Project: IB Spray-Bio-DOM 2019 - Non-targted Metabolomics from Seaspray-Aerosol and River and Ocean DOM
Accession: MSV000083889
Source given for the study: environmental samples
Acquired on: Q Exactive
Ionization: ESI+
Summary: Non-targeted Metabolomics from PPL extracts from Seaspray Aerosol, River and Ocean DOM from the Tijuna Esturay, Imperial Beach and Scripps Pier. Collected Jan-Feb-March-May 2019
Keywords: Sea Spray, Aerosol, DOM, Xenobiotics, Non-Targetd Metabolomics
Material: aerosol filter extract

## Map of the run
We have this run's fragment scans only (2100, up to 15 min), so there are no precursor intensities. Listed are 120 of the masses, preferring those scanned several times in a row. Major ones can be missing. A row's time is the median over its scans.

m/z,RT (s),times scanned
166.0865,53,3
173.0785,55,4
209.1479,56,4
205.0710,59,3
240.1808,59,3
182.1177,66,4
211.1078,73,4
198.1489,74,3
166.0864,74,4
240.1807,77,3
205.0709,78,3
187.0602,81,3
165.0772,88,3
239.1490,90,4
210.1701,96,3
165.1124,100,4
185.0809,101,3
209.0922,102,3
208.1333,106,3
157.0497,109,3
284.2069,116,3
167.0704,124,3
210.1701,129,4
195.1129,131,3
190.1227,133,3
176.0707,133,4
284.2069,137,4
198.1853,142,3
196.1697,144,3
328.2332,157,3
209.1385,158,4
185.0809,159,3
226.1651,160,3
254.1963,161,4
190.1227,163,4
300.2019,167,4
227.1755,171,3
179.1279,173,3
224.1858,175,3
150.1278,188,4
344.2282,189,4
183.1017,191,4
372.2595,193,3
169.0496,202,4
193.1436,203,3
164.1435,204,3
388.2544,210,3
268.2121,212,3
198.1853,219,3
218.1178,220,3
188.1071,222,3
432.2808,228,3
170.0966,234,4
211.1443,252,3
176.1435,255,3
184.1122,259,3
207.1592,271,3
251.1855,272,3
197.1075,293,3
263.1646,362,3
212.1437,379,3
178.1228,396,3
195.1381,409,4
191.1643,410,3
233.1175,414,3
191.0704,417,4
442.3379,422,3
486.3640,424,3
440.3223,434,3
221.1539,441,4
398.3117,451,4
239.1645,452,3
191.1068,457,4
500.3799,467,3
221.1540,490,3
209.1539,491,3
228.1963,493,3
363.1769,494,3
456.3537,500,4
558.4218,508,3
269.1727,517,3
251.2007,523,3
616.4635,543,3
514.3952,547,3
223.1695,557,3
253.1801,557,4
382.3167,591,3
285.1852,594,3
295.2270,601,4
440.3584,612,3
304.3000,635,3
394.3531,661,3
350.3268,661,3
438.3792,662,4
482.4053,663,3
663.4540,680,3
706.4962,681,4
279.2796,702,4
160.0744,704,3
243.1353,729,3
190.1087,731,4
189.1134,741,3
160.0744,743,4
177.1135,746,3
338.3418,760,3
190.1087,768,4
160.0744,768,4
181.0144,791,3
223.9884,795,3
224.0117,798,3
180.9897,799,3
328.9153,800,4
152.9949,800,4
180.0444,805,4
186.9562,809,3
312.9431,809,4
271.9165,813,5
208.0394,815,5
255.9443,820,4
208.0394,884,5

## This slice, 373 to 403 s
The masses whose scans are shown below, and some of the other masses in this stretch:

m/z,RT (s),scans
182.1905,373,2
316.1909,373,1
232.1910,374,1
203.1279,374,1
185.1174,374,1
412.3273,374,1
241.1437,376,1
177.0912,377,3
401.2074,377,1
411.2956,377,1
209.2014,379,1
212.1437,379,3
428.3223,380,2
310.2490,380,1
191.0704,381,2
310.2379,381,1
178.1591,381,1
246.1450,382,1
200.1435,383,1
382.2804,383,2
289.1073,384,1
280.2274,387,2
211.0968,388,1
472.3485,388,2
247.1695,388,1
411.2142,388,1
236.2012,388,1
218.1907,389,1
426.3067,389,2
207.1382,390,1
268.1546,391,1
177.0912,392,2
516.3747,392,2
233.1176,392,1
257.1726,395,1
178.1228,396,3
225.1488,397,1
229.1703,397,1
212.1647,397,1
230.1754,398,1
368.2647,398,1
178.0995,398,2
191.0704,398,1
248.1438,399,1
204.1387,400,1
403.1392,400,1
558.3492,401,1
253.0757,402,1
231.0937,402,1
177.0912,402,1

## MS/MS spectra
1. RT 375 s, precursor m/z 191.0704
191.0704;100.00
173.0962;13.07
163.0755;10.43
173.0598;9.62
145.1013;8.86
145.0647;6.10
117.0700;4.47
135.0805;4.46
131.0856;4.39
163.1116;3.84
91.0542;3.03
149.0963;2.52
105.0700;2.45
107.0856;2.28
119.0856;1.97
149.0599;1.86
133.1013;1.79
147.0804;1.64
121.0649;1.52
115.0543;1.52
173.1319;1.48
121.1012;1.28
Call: Losses from the precursor: H2O to 173.0598, CO to 163.0755, CH2O2 to 145.0647, C2H2O3 to 117.0700. Fragment formulas: 173.0598 C11H9O2+, 163.0755 C10H11O2+, 145.0647 C10H9O+, 135.0805 C9H11O+, 117.0700 C9H9+, 91.0542 C7H7+. Best ion formula, uncertain: C11H11O3+. (p = 0.82)

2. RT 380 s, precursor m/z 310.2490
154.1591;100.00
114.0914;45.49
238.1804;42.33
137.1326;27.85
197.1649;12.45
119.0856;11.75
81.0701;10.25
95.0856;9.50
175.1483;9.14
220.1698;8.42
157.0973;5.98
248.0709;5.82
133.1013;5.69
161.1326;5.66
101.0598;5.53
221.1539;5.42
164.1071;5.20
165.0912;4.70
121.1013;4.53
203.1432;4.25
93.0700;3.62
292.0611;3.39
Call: Formula candidates: C17H32N3O2+, score 0.57. Assuming C17H32N3O2+: peaks explained: 238.1804 C14H24NO2+, 154.1591 C10H20N+, 137.1326 C10H17+, 114.0914 C6H12NO+. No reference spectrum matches.

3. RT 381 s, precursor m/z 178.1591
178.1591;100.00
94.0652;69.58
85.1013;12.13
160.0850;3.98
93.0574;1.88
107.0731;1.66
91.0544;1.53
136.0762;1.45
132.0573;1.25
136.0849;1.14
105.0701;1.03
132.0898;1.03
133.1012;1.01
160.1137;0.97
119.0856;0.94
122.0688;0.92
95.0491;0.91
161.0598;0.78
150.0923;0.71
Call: Assigned product ions: 94.0652 C6H8N+, 85.1013 C6H13+. C12H20N+; most likely C12H19N as [M+H]+. No structure assigned. (p = 0.96) Likely class: Organonitrogen compounds.

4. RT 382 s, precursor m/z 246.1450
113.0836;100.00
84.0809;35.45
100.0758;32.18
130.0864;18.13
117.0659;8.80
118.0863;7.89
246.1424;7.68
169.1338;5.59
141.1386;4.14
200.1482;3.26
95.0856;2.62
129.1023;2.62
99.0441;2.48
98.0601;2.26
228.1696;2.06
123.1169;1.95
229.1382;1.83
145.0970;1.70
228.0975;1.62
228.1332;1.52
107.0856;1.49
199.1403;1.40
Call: Assigned ions: 130.0864 C6H12NO2+, 117.0659 C4H9N2O2+, 100.0758 C5H10NO+, 84.0809 C5H10N+. C10H20N3O4+; most likely C10H19N3O4 as [M+H]+. No structure assigned. (p = 0.80) Likely class: Carboxylic acids and derivatives.

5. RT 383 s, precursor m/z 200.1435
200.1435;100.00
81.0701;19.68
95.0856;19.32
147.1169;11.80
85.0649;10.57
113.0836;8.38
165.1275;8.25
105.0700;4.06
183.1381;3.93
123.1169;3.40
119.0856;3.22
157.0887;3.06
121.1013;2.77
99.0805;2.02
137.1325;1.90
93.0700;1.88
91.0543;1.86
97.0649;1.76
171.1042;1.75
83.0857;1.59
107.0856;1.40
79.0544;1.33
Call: Fragment formulas: 95.0856 C7H11+, 81.0701 C6H9+. C14H18N+; most likely C14H17N as [M+H]+. No structure assigned. (p = 0.76)

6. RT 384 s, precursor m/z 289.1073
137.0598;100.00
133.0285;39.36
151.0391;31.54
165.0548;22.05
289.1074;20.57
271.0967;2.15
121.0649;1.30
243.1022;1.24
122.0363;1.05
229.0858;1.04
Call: Assigned product ions: 165.0548 C9H9O3+, 151.0391 C8H7O3+, 137.0598 C8H9O2+, 133.0285 C8H5O2+. C16H17O5+; most likely C16H16O5 as [M+H]+. No structure assigned. (p = 0.99). Likely class: Stilbenes.
Chance of each structure for C16H16O5 [M+H]+: 1,2-bis(4-hydroxy-3-methoxyphenyl)ethanone, COc1cc(CC(=O)c2ccc(O)c(OC)c2)ccc1O: 23%; COc1ccc(C(=O)Cc2ccc(O)c(OC)c2)c(O)c1: 3%; not listed: 74%

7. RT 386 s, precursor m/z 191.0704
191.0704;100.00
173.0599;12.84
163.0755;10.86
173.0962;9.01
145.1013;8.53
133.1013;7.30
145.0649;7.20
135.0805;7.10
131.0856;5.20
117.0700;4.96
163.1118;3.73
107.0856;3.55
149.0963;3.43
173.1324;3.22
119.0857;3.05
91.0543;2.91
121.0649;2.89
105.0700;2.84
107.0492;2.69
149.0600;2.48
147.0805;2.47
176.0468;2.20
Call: Losses from the precursor: H2O to 173.0599, CO to 163.0755, CH2O2 to 145.0649, C2H2O3 to 117.0700. Assigned ions: 173.0599 C11H9O2+, 163.0755 C10H11O2+. Best ion formula, uncertain: C11H11O3+. (p = 0.82)

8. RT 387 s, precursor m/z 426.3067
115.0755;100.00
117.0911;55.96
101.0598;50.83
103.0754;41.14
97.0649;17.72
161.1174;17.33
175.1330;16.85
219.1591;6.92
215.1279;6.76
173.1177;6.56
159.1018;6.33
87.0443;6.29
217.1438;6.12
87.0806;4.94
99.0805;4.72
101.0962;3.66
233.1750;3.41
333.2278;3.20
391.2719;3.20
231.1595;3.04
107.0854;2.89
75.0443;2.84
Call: Assigned product ions: 117.0911 C6H13O2+, 115.0755 C6H11O2+, 103.0754 C5H11O2+, 101.0598 C5H9O2+. C20H44NO8+; most likely C20H40O8 as [M+NH4]+. No structure assigned. (p = 0.76)

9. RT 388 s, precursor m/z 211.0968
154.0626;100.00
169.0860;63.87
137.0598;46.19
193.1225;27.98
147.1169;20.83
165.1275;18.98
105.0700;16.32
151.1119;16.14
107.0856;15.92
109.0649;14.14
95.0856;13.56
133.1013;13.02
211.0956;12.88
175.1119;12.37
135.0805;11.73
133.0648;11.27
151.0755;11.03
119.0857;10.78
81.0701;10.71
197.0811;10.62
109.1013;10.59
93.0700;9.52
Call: Fragments: 169.0860 C9H13O3+, 137.0598 C8H9O2+, 105.0700 C8H9+. Composition C11H15O4+; not identified further. (p = 1.00)

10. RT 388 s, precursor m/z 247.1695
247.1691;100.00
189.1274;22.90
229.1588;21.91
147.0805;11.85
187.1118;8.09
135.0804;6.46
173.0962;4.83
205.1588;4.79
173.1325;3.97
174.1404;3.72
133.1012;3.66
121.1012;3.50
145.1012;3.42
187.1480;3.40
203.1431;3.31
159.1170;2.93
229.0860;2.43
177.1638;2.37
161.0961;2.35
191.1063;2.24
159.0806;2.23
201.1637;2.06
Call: Peaks explained: 229.1588 C16H21O+, 189.1274 C13H17O+, 187.1118 C13H15O+, 147.0805 C10H11O+. C16H23O2+; most likely C16H22O2 as [M+H]+. No structure assigned. (p = 0.71).
Chance of each structure for C16H22O2 [M+H]+: CC(=O)C=C(C)C=CC1C(C)=CC(=O)CC1(C)C: 6%; 10-butyl-2-methyltricyclo[6.3.0.01,5]undec-10-ene-3,7-dione, CCCCC1=CC23C(CC(=O)C2C)CC(=O)C3C1: 5%; not listed: 89%

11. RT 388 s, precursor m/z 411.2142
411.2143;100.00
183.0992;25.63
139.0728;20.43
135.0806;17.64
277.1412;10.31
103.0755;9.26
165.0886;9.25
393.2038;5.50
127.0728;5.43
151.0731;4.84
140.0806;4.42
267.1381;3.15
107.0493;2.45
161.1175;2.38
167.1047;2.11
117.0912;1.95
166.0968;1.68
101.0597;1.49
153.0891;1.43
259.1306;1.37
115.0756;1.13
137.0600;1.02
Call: Losses from the precursor: H2O to 393.2038. Assigned ions: 277.1412 C12H17N6O2+, 183.0992 C6H11N6O+, 135.0806 C9H11O+. C21H27N6O3+; most likely C21H26N6O3 as [M+H]+. No structure assigned. (p = 0.90). Likely class: Benzene and substituted derivatives.
Chance of each structure for C21H26N6O3 [M+H]+: CC(C)(c1ccc(O)cc1)c1ccc(OCC(O)CNc2nc(N)nc(N)n2)cc1 (in silico): 21%; not listed: 79%

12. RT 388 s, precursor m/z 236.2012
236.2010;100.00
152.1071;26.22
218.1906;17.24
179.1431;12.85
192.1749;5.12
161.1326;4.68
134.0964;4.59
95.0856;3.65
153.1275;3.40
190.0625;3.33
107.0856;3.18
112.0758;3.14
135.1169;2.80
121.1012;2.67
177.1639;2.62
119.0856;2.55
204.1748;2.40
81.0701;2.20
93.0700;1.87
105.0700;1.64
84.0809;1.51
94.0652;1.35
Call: Fragment formulas: 218.1906 C15H24N+, 192.1749 C13H22N+, 179.1431 C12H19O+, 152.1071 C9H14NO+. Composition C15H26NO+; not identified further. (p = 1.00)

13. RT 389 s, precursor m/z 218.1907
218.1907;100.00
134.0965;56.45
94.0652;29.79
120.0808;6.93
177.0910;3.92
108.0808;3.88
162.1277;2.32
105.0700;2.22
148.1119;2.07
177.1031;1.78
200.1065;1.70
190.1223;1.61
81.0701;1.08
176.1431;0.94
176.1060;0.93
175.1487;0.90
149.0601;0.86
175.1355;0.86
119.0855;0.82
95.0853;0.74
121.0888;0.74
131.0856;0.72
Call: Peaks explained: 134.0965 C9H12N+, 94.0652 C6H8N+. C15H24N+; most likely C15H23N as [M+H]+. No structure assigned. (p = 0.86)

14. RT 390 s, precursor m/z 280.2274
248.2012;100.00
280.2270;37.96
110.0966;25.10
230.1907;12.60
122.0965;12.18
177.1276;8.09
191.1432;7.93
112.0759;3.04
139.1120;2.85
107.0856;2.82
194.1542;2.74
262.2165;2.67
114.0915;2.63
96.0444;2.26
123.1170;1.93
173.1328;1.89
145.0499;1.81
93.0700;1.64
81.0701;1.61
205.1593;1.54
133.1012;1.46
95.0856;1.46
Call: Composition C17H30NO2+; not identified further. (p = 0.99)

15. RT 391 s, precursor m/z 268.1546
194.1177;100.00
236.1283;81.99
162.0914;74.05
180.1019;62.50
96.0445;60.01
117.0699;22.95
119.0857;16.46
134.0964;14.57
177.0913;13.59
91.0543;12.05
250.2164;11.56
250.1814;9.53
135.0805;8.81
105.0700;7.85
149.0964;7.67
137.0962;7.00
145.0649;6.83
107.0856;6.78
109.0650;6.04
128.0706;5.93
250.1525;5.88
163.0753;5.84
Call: Composition C14H22NO4+; not identified further. (p = 0.98)

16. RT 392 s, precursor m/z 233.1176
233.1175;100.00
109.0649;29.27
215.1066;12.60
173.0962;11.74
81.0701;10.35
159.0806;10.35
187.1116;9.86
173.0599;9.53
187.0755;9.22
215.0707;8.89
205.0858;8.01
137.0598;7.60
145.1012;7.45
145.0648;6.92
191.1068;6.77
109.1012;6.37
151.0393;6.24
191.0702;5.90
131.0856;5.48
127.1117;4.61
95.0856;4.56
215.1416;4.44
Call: Peaks explained: 215.1066 C14H15O2+, 109.0649 C7H9O+. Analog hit: parthenolide | C=C1C(=O)OC2C1CCC(C)=CCCC1(C)OC21 | [M+H-H2O]+ | delta +1.9793 | +O -CH2. (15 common, 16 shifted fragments) Ion formula C14H17O3+. The formula is firmer than the structure.

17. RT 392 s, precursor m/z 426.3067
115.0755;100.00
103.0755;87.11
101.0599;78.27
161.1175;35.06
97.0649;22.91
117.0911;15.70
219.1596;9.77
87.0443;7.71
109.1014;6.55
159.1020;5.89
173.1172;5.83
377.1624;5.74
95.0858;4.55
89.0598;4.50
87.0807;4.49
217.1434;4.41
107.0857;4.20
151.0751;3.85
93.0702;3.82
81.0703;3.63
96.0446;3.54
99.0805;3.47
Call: Assigned product ions: 161.1175 C8H17O3+, 117.0911 C6H13O2+, 115.0755 C6H11O2+, 103.0755 C5H11O2+, 101.0599 C5H9O2+, 97.0649 C6H9O+. C20H44NO8+; most likely C20H40O8 as [M+NH4]+. No structure assigned. (p = 0.75)

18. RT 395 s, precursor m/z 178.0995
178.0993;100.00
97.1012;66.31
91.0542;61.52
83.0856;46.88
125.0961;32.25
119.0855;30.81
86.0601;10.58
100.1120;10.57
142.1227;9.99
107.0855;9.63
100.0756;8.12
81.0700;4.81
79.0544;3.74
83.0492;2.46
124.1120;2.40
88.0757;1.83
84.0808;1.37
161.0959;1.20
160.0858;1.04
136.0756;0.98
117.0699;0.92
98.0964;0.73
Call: Losses from the precursor: HCl to 142.1227. Assigned product ions: 100.1120 C6H14N+, 97.1012 C7H13+, 86.0601 C4H8NO+, 83.0856 C6H11+. [M+H]+ of C8H16ClNO; best candidate, uncertain: 8-chlorooctanamide, NC(=O)CCCCCCCCl. (p = 0.62).
Chance of each structure for C8H16ClNO [M+H]+: 8-chlorooctanamide, NC(=O)CCCCCCCCl: 62%; not listed: 38%

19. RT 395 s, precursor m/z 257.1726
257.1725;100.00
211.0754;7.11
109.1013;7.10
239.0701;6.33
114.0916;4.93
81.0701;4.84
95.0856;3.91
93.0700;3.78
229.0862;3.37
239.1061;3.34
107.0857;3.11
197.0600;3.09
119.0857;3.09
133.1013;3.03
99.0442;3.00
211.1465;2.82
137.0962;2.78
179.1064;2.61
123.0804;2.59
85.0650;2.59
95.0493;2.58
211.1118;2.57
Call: Best ion formula, uncertain: C12H26NaO4+. This ion alone may not settle the call. (p = 0.72)

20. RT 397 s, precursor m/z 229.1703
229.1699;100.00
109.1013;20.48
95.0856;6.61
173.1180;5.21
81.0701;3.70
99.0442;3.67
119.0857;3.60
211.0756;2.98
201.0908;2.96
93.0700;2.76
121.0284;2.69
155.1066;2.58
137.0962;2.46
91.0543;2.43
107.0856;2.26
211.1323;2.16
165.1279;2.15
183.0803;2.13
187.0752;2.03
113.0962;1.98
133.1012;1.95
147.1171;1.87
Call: Assigned product ions: 109.1013 C8H13+, 95.0856 C7H11+, 81.0701 C6H9+. Best ion formula, uncertain: C15H21N2+. (p = 0.57)

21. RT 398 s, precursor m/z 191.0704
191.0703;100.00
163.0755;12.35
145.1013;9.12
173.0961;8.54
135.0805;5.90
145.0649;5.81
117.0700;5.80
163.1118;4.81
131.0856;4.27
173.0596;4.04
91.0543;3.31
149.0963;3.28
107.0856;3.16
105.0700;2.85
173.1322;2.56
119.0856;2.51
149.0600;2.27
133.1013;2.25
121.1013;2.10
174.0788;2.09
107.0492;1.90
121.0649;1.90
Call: Losses from the precursor: H2O to 173.0596, CO to 163.0755, CH2O2 to 145.0649, C2H2O3 to 117.0700. Fragment formulas: 163.0755 C10H11O2+, 145.0649 C10H9O+, 135.0805 C9H11O+. Best ion formula, uncertain: C11H11O3+. (p = 0.82)

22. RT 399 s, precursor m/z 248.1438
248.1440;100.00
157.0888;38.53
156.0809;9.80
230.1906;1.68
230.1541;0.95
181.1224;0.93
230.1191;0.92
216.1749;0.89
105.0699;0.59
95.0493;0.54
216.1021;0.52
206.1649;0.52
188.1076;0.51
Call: C18H18N+; most likely C18H17N as [M+H]+. No structure assigned. (p = 0.96)

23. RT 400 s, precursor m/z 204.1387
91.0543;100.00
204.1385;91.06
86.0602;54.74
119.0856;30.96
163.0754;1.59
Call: Fragments: 119.0856 C9H11+, 91.0543 C7H7+, 86.0602 C4H8NO+. Composition C13H18NO+; not identified further. (p = 1.00).
Chance of each structure for C13H19NO2 [M+H-H2O]+: 4-(1-phenylpropan-2-ylamino)butanoic acid, CC(Cc1ccccc1)NCCCC(=O)O (in silico): 11%; not listed: 89%

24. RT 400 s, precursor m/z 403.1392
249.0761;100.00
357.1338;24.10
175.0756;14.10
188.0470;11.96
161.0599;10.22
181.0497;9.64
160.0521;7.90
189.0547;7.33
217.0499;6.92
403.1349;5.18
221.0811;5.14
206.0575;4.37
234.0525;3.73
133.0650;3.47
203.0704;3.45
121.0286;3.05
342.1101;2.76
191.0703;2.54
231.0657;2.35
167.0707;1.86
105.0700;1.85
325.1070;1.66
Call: Fragment formulas: 357.1338 C20H21O6+, 249.0761 C13H13O5+, 175.0756 C11H11O2+. C21H23O8+; most likely C21H22O8 as [M+H]+. No structure assigned. (p = 0.78)

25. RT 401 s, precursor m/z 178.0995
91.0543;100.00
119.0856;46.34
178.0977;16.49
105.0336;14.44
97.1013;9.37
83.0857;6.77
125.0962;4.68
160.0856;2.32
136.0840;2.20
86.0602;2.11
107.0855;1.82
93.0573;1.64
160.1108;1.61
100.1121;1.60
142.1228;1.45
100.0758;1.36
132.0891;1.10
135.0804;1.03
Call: Composition C8H17ClNO+; not identified further. This scan alone may not settle the call.

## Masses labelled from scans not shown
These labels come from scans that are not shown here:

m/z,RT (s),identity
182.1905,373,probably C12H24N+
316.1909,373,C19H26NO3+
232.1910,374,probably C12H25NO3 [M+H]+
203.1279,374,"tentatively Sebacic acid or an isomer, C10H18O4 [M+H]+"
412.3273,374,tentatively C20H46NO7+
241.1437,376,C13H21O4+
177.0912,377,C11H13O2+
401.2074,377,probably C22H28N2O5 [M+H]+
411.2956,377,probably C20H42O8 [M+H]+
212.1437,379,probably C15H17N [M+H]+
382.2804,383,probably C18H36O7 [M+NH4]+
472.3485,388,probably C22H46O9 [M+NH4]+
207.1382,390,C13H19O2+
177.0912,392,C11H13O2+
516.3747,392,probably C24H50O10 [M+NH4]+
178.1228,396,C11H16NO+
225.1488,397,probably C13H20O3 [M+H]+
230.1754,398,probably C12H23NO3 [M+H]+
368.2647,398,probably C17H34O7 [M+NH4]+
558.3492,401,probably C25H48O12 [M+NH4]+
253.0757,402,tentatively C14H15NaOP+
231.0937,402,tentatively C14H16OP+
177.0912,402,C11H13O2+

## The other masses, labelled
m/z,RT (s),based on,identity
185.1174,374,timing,probably [M+H-H2O]+ of the molecule that gives 203.1279 (tentatively Sebacic acid or an isomer)
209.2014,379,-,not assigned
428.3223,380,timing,probably [M+NH4]+ of the molecule that gives 411.2956 (C20H42O8)
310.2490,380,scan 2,not assigned
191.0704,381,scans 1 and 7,tentatively C11H11O3+
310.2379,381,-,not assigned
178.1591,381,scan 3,probably C12H19N [M+H]+
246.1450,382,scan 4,probably C10H19N3O4 [M+H]+
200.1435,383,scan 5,probably C14H17N [M+H]+
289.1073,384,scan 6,probably C16H16O5 [M+H]+
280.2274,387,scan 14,C17H30NO2+
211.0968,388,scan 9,C11H15O4+
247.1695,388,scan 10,probably C16H22O2 [M+H]+
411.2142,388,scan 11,probably C21H26N6O3 [M+H]+
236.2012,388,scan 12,C15H26NO+
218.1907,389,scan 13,probably C15H23N [M+H]+
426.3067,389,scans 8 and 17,probably C20H40O8 [M+NH4]+
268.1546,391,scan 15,C14H22NO4+
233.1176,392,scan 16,C14H17O3+
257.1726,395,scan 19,tentatively C12H26NaO4+
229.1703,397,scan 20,tentatively C15H21N2+
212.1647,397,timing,probably [M+H-H2O]+ of the molecule that gives 230.1754 (C12H23NO3)
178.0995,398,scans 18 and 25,"tentatively 8-chlorooctanamide, C8H16ClNO [M+H]+"
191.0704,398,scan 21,tentatively C11H11O3+
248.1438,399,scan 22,probably C18H17N [M+H]+
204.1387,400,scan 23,C13H18NO+
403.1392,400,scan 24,probably C21H22O8 [M+H]+

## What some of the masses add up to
- At 374 s, 2 masses probably come from one molecule, tentatively Sebacic acid or an isomer (C10H18O4): 203.1279 [M+H]+ and 185.1174 [M+H-H2O]+.
- At 377 s, 2 masses probably come from one molecule, C20H42O8: 411.2956 [M+H]+ and 428.3223 [M+NH4]+.
- At 398 s, 2 masses probably come from one molecule, C12H23NO3: 230.1754 [M+H]+ and 212.1647 [M+H-H2O]+.